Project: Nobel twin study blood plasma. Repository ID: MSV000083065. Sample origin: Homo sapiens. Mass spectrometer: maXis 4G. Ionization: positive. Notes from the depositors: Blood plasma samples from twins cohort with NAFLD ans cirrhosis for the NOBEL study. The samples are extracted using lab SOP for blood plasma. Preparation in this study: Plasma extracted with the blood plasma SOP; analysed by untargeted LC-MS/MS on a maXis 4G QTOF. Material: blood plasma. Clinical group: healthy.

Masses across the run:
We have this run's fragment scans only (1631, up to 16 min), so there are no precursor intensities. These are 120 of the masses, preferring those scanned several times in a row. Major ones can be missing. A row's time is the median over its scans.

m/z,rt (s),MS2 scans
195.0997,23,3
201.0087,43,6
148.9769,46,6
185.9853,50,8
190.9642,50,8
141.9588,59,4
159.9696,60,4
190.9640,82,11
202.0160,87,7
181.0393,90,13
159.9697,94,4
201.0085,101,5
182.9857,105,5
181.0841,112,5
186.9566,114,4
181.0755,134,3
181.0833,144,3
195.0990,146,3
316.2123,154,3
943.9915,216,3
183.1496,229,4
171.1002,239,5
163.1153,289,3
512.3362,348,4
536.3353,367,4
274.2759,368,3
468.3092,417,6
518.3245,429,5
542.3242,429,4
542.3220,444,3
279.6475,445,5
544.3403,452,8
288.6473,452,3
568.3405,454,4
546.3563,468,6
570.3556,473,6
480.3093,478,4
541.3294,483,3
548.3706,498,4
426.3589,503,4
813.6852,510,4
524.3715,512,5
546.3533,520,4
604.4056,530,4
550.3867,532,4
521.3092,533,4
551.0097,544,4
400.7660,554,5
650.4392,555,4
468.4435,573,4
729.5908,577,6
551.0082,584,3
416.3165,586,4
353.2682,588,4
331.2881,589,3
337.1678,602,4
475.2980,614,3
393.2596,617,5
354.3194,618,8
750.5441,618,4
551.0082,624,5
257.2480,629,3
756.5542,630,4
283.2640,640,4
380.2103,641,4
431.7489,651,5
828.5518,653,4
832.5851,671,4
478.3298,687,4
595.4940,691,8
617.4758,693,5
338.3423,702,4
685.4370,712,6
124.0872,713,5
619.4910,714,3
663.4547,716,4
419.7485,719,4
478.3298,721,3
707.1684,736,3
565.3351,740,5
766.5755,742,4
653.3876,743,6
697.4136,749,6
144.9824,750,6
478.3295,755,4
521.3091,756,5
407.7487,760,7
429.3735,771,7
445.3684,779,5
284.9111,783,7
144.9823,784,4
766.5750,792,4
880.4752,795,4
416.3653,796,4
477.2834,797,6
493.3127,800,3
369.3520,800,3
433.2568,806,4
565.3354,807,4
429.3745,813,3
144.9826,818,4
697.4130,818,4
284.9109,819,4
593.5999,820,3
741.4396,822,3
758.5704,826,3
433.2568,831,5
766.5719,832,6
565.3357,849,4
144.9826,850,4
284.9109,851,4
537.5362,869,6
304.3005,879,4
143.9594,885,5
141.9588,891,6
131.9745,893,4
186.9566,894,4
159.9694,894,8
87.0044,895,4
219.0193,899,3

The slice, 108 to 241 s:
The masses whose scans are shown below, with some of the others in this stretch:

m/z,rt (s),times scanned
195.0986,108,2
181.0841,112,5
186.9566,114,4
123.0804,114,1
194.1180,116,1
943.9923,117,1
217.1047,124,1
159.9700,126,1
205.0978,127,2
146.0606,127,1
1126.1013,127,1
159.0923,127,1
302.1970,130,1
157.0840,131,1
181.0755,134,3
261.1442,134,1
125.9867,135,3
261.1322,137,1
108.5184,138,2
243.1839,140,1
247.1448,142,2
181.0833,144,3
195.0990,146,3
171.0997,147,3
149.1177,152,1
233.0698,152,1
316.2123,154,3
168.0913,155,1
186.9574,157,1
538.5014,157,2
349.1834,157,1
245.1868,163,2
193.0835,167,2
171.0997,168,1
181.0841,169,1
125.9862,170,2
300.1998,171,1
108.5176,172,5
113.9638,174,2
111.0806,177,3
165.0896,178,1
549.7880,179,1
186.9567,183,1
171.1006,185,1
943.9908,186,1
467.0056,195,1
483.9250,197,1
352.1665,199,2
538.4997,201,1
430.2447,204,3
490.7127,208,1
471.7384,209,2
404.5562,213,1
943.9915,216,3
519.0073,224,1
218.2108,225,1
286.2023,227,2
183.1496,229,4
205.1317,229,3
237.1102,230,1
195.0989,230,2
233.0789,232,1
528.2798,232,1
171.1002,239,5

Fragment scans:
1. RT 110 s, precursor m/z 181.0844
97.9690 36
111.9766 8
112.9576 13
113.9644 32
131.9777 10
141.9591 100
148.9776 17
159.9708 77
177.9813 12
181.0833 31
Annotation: Likely inorganic or metal-containing ion. This scan alone may not settle the call. (p = 0.78)

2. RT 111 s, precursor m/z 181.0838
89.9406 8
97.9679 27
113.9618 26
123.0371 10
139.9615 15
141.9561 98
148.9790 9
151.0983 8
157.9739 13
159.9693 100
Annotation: Likely inorganic or metal-containing ion. (p = 0.80)

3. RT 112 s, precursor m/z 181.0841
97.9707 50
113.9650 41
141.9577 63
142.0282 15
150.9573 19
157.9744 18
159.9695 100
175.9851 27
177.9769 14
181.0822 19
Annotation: Likely inorganic or metal-containing ion. (p = 0.80)

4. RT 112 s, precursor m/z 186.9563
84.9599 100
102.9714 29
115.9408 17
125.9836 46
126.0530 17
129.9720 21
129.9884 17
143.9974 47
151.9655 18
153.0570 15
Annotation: Likely inorganic or metal-containing ion. (p = 0.65)

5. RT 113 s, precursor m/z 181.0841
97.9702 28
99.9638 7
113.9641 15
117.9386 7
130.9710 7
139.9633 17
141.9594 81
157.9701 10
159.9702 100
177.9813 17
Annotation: Likely inorganic or metal-containing ion. (p = 0.80)

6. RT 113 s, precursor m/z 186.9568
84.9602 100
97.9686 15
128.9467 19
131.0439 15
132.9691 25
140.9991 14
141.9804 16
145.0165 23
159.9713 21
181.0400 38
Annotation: Likely inorganic or metal-containing ion. (p = 0.65)

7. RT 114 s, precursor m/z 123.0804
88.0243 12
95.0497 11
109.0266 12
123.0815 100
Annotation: Ion C8H11O+, likely [M+H]+ of C8H10O; structure open.

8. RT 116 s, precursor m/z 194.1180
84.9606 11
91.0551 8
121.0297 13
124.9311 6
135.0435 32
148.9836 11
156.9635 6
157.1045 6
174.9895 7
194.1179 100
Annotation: Ion formula probably C11H16NO2+.

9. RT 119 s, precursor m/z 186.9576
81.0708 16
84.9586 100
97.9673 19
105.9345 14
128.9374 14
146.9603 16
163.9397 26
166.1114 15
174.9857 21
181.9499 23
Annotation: Likely inorganic or metal-containing ion. (p = 0.65)

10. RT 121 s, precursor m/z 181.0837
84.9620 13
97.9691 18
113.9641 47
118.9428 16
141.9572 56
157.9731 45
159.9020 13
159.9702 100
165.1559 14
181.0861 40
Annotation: Likely inorganic or metal-containing ion. (p = 0.80)

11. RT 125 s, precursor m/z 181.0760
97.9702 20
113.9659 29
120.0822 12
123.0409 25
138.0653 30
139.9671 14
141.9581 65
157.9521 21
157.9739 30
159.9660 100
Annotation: Likely inorganic or metal-containing ion. (p = 0.80)

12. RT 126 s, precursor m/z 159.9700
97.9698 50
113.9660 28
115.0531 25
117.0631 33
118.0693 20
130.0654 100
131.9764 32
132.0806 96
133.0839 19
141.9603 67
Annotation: Ion formula probably C4H2NO4S+. This scan alone may not settle the call.

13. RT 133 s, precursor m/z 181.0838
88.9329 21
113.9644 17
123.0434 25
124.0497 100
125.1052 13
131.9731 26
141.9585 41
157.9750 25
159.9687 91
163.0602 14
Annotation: Likely inorganic or metal-containing ion. This scan alone may not settle the call. (p = 0.78)

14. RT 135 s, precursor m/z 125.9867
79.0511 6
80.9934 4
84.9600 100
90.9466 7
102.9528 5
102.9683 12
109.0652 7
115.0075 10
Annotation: Likely inorganic or metal-containing ion. (p = 0.80)

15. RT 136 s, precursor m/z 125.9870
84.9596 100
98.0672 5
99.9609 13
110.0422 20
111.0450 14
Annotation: Likely inorganic or metal-containing ion. This scan alone may not settle the call. (p = 0.78)

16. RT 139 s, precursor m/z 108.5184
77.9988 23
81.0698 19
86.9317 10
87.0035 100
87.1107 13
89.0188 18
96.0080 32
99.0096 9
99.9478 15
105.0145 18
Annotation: Unassigned.

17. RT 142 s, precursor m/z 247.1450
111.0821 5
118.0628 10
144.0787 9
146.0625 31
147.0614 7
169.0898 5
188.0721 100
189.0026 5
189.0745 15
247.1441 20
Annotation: The ion is C14H19N2O2+.

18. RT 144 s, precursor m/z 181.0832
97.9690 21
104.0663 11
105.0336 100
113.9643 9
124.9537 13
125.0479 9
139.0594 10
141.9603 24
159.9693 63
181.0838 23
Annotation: Likely inorganic or metal-containing ion. This scan alone may not settle the call. (p = 0.78)

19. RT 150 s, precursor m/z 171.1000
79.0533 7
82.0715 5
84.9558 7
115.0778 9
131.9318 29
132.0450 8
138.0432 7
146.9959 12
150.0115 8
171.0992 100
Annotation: Ion formula probably C7H16NaO3+. Another ion of the same compound would help confirm this.

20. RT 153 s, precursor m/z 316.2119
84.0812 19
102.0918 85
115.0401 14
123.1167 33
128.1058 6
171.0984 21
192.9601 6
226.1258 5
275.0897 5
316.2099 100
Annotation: Ion formula probably C16H30NO5+. (p = 0.58).
Ranked candidates for C16H29NO5 [M+H]+:
COC(=O)CCC(=O)OCCN1C(C)(C)CC(O)CC1(C)C (0.38)
something else (0.62)
Annotated peaks:
316.2099 C16H30NO5+ (precursor)
123.1167 C9H15+
102.0918 C5H12NO+
84.0812 C5H10N+

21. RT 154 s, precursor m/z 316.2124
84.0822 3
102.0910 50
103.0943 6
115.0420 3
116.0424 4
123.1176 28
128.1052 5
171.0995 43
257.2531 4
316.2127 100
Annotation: Ion C16H30NO5+, likely [M+H]+ of C16H29NO5; structure open. This scan alone may not settle the call. (p = 0.74).
Ranked candidates for C16H29NO5 [M+H]+:
COC(=O)CCC(=O)OCCN1C(C)(C)CC(O)CC1(C)C (0.16)
something else (0.84)
Annotated peaks:
316.2127 C16H30NO5+ (precursor)
123.1176 C9H15+
102.0910 C5H12NO+

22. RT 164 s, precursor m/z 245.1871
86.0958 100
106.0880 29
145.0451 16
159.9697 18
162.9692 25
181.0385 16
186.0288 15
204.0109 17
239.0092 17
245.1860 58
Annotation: The ion is C12H25N2O3+. This scan alone may not settle the call. Much of the strong signal is not assigned to this ion.

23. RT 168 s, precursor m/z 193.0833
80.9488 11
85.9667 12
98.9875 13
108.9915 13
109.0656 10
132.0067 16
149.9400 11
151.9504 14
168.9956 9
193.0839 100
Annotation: Ion formula probably C9H14NaO3+. Another ion of the same compound would help confirm this.

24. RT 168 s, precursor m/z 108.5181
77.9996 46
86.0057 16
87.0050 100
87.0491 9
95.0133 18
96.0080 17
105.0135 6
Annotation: Unassigned.

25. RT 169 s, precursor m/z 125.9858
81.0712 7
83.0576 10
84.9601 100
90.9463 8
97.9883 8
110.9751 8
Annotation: Likely inorganic or metal-containing ion. (p = 0.65)

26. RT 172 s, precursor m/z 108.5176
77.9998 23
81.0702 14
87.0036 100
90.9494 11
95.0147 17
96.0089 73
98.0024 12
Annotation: No annotation.

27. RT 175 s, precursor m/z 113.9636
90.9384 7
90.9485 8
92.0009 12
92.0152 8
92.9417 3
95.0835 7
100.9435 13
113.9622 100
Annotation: Likely iron adduct ion: FeC2H4NO+. This scan alone may not settle the call. (p = 0.92)

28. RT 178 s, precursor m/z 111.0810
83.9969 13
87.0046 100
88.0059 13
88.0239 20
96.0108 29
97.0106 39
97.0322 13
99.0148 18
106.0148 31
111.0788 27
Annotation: Ion formula probably C7H11O+. Possibly formed in the source. Much of the strong signal is not assigned to this ion.

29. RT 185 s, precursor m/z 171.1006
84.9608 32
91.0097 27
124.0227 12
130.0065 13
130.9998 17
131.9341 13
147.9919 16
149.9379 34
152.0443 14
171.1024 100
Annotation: Ion formula probably C9H15O3+. This scan alone may not settle the call. Much of the strong signal is not assigned to this ion.

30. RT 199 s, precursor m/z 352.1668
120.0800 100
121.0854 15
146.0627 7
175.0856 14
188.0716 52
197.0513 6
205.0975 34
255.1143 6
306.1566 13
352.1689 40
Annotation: Tentatively H-phe-trp-oh, NC(Cc1ccccc1)C(=O)NC(Cc1c[nH]c2ccccc12)C(=O)O or a related isomer (C20H21N3O3, [M+H]+). (p = 0.58). Class: Carboxylic acids and derivatives.
Ranked candidates for C20H21N3O3 [M+H]+:
H-phe-trp-oh, NC(Cc1ccccc1)C(=O)NC(Cc1c[nH]c2ccccc12)C(=O)O (0.43)
something else (0.57)
Annotated peaks:
352.1689 C20H22N3O3+ (precursor)
205.0975 C11H13N2O2+
188.0716 C11H10NO2+
175.0856 C10H11N2O+
120.0800 C8H10N+

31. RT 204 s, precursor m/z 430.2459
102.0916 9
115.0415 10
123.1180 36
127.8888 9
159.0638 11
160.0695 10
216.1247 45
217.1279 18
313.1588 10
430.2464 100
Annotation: No confident match or formula.

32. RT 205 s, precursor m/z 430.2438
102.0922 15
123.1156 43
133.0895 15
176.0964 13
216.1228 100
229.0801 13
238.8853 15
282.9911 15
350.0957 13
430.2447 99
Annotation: Ion formula probably C21H36NO8+. This scan alone may not settle the call.

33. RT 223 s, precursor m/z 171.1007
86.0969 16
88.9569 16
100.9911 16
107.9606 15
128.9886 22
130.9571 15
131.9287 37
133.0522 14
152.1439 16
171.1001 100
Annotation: Unknown.

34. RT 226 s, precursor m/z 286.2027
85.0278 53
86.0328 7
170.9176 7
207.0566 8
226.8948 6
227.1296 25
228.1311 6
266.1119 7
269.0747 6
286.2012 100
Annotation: The ion is C15H28NO4+. This scan alone may not settle the call.

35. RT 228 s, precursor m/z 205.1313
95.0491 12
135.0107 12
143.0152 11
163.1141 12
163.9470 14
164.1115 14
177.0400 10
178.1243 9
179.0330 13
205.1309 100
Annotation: The ion is C10H18N2NaO+. This scan alone may not settle the call.

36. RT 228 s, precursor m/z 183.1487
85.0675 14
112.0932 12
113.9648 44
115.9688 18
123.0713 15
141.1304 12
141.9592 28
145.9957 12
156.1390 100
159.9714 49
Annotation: The ion is C10H19N2O+. This scan alone may not settle the call. Much of the strong signal is not assigned to this ion.

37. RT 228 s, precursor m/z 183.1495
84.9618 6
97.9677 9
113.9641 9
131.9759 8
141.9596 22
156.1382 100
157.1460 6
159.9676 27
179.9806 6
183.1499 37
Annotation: Ion C10H19N2O+, likely [M+H]+ of C10H18N2O; structure open. (p = 0.88).
Annotated peaks:
183.1499 C10H19N2O+ (precursor)
156.1382 C9H18NO+ loss of HCN

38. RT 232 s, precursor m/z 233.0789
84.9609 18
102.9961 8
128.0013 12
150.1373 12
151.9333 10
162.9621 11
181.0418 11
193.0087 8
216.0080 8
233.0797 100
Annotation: Ion formula probably C11H14NaO4+. Another ion of the same compound would help confirm this.

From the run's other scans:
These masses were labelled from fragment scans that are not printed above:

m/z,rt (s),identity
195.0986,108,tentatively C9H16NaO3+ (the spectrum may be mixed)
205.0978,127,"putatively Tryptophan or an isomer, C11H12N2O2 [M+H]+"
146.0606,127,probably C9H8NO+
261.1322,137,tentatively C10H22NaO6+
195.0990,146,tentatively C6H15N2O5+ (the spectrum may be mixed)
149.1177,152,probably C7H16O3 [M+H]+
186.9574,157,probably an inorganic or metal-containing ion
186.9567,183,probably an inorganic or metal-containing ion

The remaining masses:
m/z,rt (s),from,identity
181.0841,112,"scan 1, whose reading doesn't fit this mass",unlabelled
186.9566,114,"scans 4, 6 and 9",probably an inorganic or metal-containing ion
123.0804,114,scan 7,probably C8H10O [M+H]+
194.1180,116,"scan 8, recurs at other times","tentatively C11H16NO2+ (perhaps background, or a peak's tail)"
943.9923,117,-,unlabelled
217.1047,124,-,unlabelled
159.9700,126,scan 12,tentatively C4H2NO4S+
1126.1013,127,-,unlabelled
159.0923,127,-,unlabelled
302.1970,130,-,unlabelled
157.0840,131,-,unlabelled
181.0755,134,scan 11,probably an inorganic or metal-containing ion
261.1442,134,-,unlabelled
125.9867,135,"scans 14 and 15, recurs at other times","probably an inorganic or metal-containing ion (perhaps background, or a peak's tail)"
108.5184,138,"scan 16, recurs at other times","unlabelled (perhaps background, or a peak's tail)"
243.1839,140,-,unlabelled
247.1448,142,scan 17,probably C14H19N2O2+
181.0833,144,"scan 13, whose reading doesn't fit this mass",unlabelled
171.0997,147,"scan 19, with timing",probably [M+Na]+ of the molecule that gives 149.1177 (C7H16O3)
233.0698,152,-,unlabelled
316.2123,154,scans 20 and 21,probably C16H29NO5 [M+H]+
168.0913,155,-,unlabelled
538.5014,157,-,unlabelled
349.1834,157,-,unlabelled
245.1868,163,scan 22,probably C12H25N2O3+ (the spectrum may be mixed)
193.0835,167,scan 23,tentatively C9H14NaO3+
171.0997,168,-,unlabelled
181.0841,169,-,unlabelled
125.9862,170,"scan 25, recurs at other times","probably an inorganic or metal-containing ion (perhaps background, or a peak's tail)"
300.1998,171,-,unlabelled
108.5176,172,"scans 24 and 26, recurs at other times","unlabelled (perhaps background, or a peak's tail)"
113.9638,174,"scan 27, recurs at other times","probably an iron adduct ion (perhaps background, or a peak's tail)"
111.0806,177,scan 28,tentatively C7H11O+ (the spectrum may be mixed)
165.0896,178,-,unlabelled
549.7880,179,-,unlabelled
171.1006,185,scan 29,tentatively C9H15O3+ (the spectrum may be mixed)
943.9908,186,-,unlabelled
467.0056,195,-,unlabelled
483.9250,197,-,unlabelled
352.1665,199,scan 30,"tentatively H-phe-trp-oh or an isomer, C20H21N3O3 [M+H]+"
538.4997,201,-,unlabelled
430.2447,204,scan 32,tentatively C21H36NO8+
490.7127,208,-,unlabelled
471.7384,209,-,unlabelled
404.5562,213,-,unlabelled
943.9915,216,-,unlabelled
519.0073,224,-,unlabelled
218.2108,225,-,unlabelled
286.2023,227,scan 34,probably C15H28NO4+
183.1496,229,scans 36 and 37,probably C10H18N2O [M+H]+
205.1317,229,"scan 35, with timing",probably [M+Na]+ of the molecule that gives 183.1496 (C10H18N2O)
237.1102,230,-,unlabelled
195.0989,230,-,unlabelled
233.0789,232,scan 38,tentatively C11H14NaO4+
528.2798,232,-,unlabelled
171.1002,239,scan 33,unlabelled

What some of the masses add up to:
- At 152 s, 2 masses probably come from one molecule, C7H16O3: 149.1177 [M+H]+ and 171.0997 [M+Na]+.
- At 229 s, 2 masses probably come from one molecule, C10H18N2O: 183.1496 [M+H]+ and 205.1317 [M+Na]+.